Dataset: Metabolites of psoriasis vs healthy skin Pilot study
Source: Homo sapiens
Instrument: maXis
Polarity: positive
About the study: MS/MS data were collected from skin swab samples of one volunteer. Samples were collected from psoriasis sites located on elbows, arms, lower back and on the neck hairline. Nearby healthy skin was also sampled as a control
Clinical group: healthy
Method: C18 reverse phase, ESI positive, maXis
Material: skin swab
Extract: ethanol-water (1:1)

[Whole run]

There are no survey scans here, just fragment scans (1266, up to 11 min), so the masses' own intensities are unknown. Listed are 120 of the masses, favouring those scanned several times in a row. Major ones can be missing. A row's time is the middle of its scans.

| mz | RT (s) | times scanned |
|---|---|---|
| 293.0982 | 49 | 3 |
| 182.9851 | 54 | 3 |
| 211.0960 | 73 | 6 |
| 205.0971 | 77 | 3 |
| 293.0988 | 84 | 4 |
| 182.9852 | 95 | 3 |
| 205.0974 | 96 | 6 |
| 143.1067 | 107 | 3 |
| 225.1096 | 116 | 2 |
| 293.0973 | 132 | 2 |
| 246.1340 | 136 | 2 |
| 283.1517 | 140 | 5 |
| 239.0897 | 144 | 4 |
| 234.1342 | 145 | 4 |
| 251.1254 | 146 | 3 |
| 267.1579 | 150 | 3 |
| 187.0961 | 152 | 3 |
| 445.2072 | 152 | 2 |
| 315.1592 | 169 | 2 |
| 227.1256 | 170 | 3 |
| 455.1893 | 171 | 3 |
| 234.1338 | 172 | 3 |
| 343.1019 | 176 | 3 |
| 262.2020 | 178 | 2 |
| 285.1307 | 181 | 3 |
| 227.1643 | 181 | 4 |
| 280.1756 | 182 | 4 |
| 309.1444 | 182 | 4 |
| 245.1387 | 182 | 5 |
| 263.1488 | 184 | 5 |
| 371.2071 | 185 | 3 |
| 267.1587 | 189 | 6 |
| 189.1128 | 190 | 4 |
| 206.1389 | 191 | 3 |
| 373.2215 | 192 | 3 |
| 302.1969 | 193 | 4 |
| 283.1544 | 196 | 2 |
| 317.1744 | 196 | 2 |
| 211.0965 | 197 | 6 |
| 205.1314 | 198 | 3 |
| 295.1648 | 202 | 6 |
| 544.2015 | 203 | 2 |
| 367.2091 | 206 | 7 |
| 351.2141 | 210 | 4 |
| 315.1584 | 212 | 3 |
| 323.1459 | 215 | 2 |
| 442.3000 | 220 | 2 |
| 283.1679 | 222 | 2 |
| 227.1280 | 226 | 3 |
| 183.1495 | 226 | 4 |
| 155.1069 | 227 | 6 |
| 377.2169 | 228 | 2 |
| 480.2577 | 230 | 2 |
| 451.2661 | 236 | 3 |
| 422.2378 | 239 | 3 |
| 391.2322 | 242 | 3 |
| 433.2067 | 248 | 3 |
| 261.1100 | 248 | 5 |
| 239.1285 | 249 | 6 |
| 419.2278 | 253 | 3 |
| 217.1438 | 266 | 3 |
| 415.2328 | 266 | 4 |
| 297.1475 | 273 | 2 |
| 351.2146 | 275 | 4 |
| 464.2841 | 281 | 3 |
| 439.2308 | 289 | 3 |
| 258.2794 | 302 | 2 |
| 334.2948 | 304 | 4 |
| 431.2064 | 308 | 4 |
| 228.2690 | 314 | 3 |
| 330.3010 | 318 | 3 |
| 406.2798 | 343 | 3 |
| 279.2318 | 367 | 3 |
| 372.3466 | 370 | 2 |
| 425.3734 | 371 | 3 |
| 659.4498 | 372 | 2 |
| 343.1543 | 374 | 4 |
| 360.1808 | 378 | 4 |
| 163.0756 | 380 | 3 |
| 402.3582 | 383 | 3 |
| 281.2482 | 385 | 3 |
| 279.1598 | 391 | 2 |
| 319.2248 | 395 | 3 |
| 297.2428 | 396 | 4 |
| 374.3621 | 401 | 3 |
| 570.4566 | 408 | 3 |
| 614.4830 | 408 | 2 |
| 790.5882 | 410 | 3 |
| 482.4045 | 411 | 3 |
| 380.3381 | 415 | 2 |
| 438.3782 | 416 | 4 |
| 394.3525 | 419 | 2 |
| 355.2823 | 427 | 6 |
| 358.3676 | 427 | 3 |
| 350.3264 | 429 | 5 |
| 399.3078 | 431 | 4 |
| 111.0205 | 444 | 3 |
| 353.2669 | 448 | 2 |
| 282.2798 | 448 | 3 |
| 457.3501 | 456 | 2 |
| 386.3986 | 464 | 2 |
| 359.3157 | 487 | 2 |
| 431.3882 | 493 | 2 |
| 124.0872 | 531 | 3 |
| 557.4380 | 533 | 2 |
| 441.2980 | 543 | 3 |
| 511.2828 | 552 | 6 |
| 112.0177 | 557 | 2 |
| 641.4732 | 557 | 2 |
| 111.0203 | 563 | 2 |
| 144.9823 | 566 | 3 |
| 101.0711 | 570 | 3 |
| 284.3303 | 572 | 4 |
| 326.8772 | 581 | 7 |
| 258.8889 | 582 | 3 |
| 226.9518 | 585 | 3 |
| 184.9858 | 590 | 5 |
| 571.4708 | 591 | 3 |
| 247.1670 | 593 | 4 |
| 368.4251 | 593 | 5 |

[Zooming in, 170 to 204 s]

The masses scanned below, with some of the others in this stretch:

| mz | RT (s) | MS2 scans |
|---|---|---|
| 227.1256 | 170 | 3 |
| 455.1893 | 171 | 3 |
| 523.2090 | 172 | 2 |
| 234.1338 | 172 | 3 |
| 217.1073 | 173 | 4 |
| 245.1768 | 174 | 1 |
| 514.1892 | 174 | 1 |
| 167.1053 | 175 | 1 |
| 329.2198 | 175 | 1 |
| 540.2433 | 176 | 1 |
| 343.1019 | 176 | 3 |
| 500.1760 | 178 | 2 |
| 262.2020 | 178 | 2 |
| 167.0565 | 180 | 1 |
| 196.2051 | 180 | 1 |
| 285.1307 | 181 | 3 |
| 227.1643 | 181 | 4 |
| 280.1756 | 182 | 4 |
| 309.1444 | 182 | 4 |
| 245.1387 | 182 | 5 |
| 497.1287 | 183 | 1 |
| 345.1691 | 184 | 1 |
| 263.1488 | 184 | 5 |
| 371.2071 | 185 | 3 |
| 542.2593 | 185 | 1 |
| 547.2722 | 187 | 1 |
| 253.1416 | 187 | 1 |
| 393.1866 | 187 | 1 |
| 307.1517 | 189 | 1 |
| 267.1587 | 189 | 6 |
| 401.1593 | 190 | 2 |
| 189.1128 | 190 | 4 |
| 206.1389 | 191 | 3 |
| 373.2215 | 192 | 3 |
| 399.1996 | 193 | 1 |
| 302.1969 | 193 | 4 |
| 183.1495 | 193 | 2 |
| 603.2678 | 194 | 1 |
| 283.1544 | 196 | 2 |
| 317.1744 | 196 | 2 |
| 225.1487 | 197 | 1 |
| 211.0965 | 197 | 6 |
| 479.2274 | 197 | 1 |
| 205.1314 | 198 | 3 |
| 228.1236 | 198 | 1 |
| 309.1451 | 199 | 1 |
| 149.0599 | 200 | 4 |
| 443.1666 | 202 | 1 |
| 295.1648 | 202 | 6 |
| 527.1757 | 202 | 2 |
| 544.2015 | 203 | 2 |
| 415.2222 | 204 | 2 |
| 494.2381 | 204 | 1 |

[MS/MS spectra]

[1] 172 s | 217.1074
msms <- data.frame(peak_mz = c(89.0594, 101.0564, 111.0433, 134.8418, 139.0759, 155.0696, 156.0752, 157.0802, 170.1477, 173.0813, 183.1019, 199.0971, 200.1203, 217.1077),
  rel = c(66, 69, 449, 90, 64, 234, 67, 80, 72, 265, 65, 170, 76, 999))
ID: Best ion formula, uncertain: C10H17O5+. Estimated probability 0.65.
Peak assignments:
- 89.0594 C4H9O2+
- 111.0433 C6H7O2+
- 139.0759 C8H11O2+
- 155.0696 C8H11O3+
- 173.0813 C8H13O4+
- 199.0971 C10H15O4+
- 217.1077 C10H17O5+ precursor
Ranked candidates for C10H16O5 [M+H]+:
- Lactone G (AA-DEG), O=C1CCCCC(=O)OCCOCCO1 0.14
- CC1OC(=O)C(CCC2OCCO2)C1O 0.08
- not listed 0.78

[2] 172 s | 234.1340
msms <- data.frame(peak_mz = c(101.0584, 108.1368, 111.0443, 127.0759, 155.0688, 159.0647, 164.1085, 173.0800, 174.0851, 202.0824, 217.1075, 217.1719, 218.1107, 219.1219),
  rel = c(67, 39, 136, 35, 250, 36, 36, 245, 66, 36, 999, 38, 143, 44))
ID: Tentatively Lactone G (AA-DEG), O=C1CCCCC(=O)OCCOCCO1 (C10H16O5, [M+NH4]+). This scan alone may not settle the call. Estimated probability 0.60.
Peak assignments:
- 111.0443 C6H7O2+
- 173.0800 C8H13O4+
- 217.1075 C10H17O5+
Ranked candidates for C10H16O5 [M+NH4]+:
- Lactone G (AA-DEG), O=C1CCCCC(=O)OCCOCCO1 0.60
- 6-(2-ethenoxyethoxy)-6-oxohexanoic acid, C=COCCOC(=O)CCCCC(=O)O 0.03
- not listed 0.37

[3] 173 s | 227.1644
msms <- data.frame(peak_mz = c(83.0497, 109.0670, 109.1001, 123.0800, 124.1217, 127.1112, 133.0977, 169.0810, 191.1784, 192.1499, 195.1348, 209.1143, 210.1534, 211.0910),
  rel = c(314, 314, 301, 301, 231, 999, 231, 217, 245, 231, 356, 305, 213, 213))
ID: Likely formula C13H22O3 ([M+H]+, ion C13H23O3+). Some main peaks are unassigned, so the spectrum may be mixed.

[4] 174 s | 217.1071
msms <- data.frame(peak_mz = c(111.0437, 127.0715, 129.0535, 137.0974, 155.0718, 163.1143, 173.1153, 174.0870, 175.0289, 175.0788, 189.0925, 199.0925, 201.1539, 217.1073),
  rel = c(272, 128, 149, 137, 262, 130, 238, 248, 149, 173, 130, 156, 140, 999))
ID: Composition C10H17O5+; not identified further. This scan alone may not settle the call.

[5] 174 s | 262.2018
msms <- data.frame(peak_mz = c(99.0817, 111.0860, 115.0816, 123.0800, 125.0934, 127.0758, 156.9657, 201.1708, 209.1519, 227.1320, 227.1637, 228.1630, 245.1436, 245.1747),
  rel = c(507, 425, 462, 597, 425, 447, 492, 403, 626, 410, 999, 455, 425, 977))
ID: Composition C13H28NO4+; not identified further. Some main peaks are unassigned, so the spectrum may be mixed.

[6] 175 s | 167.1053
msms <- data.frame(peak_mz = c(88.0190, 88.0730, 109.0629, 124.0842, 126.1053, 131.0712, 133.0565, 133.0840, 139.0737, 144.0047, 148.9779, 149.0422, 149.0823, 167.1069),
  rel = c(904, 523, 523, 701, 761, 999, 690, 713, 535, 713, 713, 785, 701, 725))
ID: Neutral losses: C2H4 to 139.0737. No confident formula. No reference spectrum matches.

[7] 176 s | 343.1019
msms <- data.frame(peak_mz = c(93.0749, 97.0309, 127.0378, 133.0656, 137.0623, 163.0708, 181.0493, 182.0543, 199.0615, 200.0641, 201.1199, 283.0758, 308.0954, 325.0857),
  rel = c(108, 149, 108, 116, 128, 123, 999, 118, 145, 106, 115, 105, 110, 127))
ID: Best ion formula, uncertain: C15H19O9+. This scan alone may not settle the call.

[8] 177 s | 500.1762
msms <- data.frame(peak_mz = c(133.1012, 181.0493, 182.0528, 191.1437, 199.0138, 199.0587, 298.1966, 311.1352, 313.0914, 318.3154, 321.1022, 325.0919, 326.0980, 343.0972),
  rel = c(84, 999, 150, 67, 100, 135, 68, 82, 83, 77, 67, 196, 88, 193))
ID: Likely formula C22H26O12 ([M+NH4]+, ion C22H30NO12+). Estimated probability 0.94.
Peak assignments:
- 133.1012 C10H13+
- 181.0493 C9H9O4+
- 191.1437 C13H19O+
- 313.0914 C14H17O8+
- 321.1022 C9H21O12+
- 325.0919 C15H17O8+
Ranked candidates for C22H26O12 [M+NH4]+:
- 4-Hydroxy-2-methoxyphenol 1-O-(6-O-syringoyl)glucoside, COc1cc(O)ccc1OC1OC(COC(=O)c2cc(OC)c(O)c(OC)c2)C(O)C(O)C1O 0.37
- COc1cc(OC2OC(COC(=O)c3cc(OC)c(O)c(OC)c3)C(O)C(O)C2O)ccc1O 0.14
- COc1ccc(OC2OC(COC(=O)c3cc(OC)c(O)c(OC)c3)C(O)C(O)C2O)c(O)c1 0.11
- not listed 0.38

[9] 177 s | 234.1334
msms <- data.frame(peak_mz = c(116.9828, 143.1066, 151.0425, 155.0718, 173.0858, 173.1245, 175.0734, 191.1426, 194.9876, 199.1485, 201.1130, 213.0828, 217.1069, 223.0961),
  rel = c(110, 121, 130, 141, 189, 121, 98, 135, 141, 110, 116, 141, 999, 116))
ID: Best ion formula, uncertain: C10H20NO5+.

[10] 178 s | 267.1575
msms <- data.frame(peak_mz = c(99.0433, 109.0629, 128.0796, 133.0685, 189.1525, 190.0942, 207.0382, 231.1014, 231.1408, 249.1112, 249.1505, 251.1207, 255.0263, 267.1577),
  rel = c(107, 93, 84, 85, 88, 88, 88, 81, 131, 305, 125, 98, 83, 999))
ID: Best ion formula, uncertain: C13H24NaO4+. Another ion of the same compound would help confirm this.

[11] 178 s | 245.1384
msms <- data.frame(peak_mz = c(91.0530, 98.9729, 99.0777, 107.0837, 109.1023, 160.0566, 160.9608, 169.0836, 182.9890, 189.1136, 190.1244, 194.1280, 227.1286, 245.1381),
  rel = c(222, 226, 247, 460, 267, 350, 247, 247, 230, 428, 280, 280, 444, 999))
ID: Best ion formula, uncertain: C12H21O5+. This scan alone may not settle the call. Some main peaks are unassigned, so the spectrum may be mixed.

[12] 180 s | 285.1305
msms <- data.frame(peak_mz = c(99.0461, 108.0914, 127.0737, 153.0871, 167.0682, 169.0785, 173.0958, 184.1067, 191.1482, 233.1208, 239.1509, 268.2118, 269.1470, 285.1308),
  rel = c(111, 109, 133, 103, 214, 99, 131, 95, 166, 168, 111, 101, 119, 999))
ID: Best ion formula, uncertain: C12H22NaO6+. Another ion of the same compound would help confirm this.

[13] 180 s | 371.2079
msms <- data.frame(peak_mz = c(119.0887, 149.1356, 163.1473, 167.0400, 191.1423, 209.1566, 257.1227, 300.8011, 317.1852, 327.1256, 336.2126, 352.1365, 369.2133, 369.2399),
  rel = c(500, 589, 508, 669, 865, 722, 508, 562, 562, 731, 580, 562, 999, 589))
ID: Best ion formula, uncertain: C19H31O7+. This scan alone may not settle the call. Some main peaks are unassigned, so the spectrum may be mixed.

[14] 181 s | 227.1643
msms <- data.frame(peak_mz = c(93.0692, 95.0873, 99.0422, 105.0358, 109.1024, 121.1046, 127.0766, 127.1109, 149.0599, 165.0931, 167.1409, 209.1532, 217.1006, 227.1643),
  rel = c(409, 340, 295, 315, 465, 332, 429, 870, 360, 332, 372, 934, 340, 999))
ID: Composition C13H23O3+; not identified further.

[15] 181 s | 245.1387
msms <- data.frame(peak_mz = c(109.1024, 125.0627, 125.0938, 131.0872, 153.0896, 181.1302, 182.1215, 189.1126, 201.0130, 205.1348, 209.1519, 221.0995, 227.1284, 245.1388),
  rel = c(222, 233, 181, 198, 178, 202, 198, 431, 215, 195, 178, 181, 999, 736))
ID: Likely formula C12H20O5 ([M+H]+, ion C12H21O5+).

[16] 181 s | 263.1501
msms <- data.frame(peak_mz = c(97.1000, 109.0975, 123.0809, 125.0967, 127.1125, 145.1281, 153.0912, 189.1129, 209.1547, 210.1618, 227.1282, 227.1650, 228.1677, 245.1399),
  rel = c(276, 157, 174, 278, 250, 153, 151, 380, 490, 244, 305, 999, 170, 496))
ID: Best ion formula, uncertain: C12H23O6+. This scan alone may not settle the call. Some main peaks are unassigned, so the spectrum may be mixed.

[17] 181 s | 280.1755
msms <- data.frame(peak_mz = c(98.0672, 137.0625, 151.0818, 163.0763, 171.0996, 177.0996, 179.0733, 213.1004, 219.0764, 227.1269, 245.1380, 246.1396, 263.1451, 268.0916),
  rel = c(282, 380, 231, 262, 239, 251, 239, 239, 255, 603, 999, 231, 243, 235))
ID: Best ion formula, uncertain: C12H26NO6+. Some main peaks are unassigned, so the spectrum may be mixed.

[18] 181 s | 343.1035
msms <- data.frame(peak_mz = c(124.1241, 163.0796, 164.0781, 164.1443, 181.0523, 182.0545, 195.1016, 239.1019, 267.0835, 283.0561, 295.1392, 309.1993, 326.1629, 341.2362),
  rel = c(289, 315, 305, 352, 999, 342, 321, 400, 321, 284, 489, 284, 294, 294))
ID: Best ion formula, uncertain: C15H19O9+. This scan alone may not settle the call. Some main peaks are unassigned, so the spectrum may be mixed.

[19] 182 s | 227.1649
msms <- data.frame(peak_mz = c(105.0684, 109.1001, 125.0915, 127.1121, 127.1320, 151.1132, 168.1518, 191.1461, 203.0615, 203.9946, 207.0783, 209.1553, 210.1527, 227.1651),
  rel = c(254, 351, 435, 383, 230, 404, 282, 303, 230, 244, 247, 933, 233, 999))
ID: Best ion formula, uncertain: C13H23O3+.

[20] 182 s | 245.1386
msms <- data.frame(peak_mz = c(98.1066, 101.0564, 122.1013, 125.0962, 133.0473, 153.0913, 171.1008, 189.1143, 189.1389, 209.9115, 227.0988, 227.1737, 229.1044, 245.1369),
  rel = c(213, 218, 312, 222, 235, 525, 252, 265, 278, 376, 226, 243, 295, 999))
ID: Best ion formula, uncertain: C12H21O5+. Some main peaks are unassigned, so the spectrum may be mixed.

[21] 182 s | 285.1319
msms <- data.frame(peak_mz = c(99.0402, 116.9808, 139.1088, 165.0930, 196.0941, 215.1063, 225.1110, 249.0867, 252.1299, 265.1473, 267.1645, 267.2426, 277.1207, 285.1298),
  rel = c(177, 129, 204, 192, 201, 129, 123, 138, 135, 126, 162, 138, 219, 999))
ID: Best ion formula, uncertain: C12H22NaO6+. Another ion of the same compound would help confirm this.

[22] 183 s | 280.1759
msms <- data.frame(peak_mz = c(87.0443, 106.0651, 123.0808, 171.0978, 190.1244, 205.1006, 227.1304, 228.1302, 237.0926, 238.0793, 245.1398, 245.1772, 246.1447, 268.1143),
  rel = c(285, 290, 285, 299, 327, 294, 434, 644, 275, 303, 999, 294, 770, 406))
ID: Best ion formula, uncertain: C12H26NO6+. This scan alone may not settle the call. Some main peaks are unassigned, so the spectrum may be mixed.

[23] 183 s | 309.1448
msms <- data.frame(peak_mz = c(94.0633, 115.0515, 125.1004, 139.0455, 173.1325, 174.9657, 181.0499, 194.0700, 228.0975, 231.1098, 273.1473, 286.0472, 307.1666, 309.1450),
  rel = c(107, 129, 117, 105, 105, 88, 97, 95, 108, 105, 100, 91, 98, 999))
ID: Low-mass fragments fit 173.1325 C13H17+. No confident formula. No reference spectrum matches.

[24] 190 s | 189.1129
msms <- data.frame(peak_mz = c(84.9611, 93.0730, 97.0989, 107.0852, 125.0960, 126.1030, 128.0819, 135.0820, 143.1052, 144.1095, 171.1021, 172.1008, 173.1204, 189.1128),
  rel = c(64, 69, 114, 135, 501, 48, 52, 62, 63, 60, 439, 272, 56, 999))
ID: Likely formula C9H16O4 ([M+H]+, ion C9H17O4+). Estimated probability 0.97.
Peak assignments:
- 107.0852 C8H11+
- 125.0960 C8H13O+
- 171.1021 C9H15O3+
- 189.1128 C9H17O4+ precursor

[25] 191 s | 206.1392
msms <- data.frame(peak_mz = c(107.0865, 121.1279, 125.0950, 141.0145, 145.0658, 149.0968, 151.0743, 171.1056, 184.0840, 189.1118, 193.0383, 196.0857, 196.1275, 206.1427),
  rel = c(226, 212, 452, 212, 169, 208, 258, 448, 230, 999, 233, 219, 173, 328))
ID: Appears at about the same time as scan 24, and together they fit one molecule, C9H16O4, as [M+H]+ there and [M+NH4]+ here. That would make the ion C9H20NO4+.

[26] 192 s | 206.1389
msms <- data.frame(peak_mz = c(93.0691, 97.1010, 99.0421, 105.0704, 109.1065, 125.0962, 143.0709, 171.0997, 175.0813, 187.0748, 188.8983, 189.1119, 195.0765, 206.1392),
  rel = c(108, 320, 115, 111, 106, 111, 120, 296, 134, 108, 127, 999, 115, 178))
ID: Appears at about the same time as scan 24, and the two masses fit one molecule, C9H16O4, as [M+H]+ there and [M+NH4]+ here. That would make the ion C9H20NO4+.
Peak assignments:
- 93.0691 C7H9+
- 97.1010 C7H13+
- 105.0704 C8H9+
- 125.0962 C8H13O+
- 143.0709 C7H11O3+
- 189.1119 C9H17O4+
- 206.1392 C9H20NO4+ precursor

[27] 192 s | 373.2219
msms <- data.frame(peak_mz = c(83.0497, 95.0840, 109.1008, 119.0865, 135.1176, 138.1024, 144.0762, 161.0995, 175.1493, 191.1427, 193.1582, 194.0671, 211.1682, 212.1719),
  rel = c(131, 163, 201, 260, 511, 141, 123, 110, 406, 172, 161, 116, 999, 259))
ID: Composition C19H33O7+; not identified further. Estimated probability 0.97.
Peak assignments:
- 83.0497 C5H7O+
- 109.1008 C8H13+
- 135.1176 C10H15+
- 191.1427 C13H19O+
- 193.1582 C13H21O+
- 211.1682 C13H23O2+

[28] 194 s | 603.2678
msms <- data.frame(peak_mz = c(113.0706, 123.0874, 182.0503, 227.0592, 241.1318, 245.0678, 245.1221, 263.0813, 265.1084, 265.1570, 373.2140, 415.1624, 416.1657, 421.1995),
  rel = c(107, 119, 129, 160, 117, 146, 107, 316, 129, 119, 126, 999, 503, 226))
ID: Low-mass fragments fit 113.0706 C5H9N2O+. No confident formula. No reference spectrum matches.

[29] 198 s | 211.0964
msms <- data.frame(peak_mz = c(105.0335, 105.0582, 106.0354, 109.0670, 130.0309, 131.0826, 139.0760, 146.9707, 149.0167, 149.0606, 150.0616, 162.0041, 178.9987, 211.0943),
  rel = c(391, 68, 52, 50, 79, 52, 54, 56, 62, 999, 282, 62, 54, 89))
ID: Composition C11H15O4+; not identified further. Another ion of the same compound would help confirm this. Estimated probability 0.95.
Peak assignments:
- 105.0335 C7H5O+
- 139.0760 C8H11O2+
- 149.0606 C9H9O2+
- 211.0943 C11H15O4+ precursor

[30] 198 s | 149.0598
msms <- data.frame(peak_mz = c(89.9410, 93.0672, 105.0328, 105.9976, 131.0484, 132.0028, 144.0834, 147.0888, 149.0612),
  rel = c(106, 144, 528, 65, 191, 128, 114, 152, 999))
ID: Composition C9H9O2+; not identified further. Possibly formed in the source. Estimated probability 1.00.
Peak assignments:
- 105.0328 C7H5O+
- 131.0484 C9H7O+
- 149.0612 C9H9O2+ precursor

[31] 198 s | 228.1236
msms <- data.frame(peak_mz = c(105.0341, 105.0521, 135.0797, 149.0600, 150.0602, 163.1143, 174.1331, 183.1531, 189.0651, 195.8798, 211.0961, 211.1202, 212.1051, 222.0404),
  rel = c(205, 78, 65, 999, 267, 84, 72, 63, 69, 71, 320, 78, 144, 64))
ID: Likely 2-(2-Hydroxyethoxy)ethyl benzoate, O=C(OCCOCCO)c1ccccc1 (C11H14O4, [M+NH4]+). Estimated probability 0.71. Class: Benzene and substituted derivatives.
Peak assignments:
- 105.0341 C7H5O+ benzoyl
- 135.0797 C9H11O+
- 149.0600 C9H9O2+ (*CCOC(=O)c1ccccc1)
- 211.0961 C11H15O4+
- 212.1051 C11H16O4+•
Ranked candidates for C11H14O4 [M+NH4]+:
- 2-(2-Hydroxyethoxy)ethyl benzoate, O=C(OCCOCCO)c1ccccc1 0.71
- not listed 0.29

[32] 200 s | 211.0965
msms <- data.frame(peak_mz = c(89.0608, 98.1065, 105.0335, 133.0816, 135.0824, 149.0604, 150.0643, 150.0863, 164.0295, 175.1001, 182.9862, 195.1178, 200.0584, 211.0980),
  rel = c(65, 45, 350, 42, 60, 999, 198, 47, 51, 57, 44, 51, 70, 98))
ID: Comes out with scan 31, and together they fit one molecule, C11H14O4, as [M+NH4]+ there and [M+H]+ here. So this ion is probably C11H15O4+.
Peak assignments:
- 105.0335 C7H5O+
- 149.0604 C9H9O2+
- 211.0980 C11H15O4+ precursor

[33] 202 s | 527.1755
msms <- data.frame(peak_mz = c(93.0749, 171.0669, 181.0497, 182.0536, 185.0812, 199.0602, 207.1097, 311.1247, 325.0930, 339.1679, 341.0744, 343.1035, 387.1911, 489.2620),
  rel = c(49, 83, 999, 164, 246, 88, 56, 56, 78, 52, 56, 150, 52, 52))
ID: Composition C24H31O13+; not identified further. Estimated probability 0.91.
Peak assignments:
- 181.0497 C9H9O4+
- 185.0812 C9H13O4+
- 199.0602 C9H11O5+
- 325.0930 C15H17O8+
- 343.1035 C15H19O9+

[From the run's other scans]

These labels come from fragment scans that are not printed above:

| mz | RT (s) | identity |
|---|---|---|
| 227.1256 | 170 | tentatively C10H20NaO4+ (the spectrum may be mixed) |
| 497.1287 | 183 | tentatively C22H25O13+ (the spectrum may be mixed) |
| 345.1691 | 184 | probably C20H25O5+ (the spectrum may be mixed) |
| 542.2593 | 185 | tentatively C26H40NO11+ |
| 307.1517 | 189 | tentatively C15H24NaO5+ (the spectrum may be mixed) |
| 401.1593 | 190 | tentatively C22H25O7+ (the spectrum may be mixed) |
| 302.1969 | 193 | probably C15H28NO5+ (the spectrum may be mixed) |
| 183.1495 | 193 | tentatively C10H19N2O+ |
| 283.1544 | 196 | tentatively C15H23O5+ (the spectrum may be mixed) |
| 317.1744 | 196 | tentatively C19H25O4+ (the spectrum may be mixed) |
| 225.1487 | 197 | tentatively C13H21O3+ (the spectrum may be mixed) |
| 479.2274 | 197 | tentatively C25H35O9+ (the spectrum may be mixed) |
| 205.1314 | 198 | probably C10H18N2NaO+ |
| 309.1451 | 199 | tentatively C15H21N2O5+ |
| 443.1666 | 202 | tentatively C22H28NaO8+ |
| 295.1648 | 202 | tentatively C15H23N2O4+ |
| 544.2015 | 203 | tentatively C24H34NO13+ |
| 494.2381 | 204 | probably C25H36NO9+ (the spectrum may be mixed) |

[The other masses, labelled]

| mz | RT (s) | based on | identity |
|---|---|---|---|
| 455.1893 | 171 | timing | probably [2M+Na]+ of the molecule that gives 234.1338 (tentatively Lactone G (AA-DEG)), usually a lab contaminant |
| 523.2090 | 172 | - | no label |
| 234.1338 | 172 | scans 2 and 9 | tentatively Lactone G (AA-DEG), C10H16O5 [M+NH4]+, usually a lab contaminant |
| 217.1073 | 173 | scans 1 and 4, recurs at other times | tentatively C10H17O5+ (perhaps background, or a peak's tail) |
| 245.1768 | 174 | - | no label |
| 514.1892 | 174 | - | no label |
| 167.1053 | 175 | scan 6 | no label |
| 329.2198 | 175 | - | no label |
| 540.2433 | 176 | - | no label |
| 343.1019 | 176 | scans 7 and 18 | tentatively C15H19O9+ |
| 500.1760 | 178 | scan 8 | probably C22H26O12 [M+NH4]+ |
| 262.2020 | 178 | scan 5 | probably C13H28NO4+ (the spectrum may be mixed) |
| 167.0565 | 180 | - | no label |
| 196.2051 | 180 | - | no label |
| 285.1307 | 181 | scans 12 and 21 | tentatively C12H22NaO6+ |
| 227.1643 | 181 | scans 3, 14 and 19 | probably C13H22O3 [M+H]+ (the spectrum may be mixed) |
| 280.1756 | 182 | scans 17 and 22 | tentatively C12H26NO6+ (the spectrum may be mixed) |
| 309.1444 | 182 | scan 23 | no label |
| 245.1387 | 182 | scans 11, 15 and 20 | probably C12H20O5 [M+H]+ |
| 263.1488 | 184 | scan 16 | tentatively C12H23O6+ (the spectrum may be mixed) |
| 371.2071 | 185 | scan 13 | tentatively C19H31O7+ (the spectrum may be mixed) |
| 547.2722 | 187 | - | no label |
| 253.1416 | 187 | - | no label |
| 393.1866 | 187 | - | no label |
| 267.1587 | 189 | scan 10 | tentatively C13H24NaO4+ |
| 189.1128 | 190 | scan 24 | probably C9H16O4 [M+H]+ |
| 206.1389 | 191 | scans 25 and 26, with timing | probably [M+NH4]+ of the molecule that gives 189.1128 (C9H16O4) |
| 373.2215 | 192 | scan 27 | C19H33O7+ |
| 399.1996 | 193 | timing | probably [2M+Na]+ of the molecule that gives 189.1128 (C9H16O4) |
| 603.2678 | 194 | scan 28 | no label |
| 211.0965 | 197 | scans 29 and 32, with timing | probably [M+H]+ of the molecule that gives 228.1236 (likely 2-(2-Hydroxyethoxy)ethyl benzoate), usually a lab contaminant |
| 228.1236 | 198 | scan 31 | likely 2-(2-Hydroxyethoxy)ethyl benzoate, C11H14O4 [M+NH4]+, usually a lab contaminant |
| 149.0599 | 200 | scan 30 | C9H9O2+ |
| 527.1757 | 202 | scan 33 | C24H31O13+ |
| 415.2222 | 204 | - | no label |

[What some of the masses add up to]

- At 172 s, 2 masses probably come from one molecule, tentatively Lactone G (AA-DEG) (C10H16O5), usually a lab contaminant: 234.1338 [M+NH4]+ and 455.1893 [2M+Na]+.
- At 190 s, 3 masses probably come from one molecule, C9H16O4: 189.1128 [M+H]+, 206.1389 [M+NH4]+ and 399.1996 [2M+Na]+.
- At 198 s, 2 masses probably come from one molecule, likely 2-(2-Hydroxyethoxy)ethyl benzoate (C11H14O4), usually a lab contaminant: 228.1236 [M+NH4]+ and 211.0965 [M+H]+.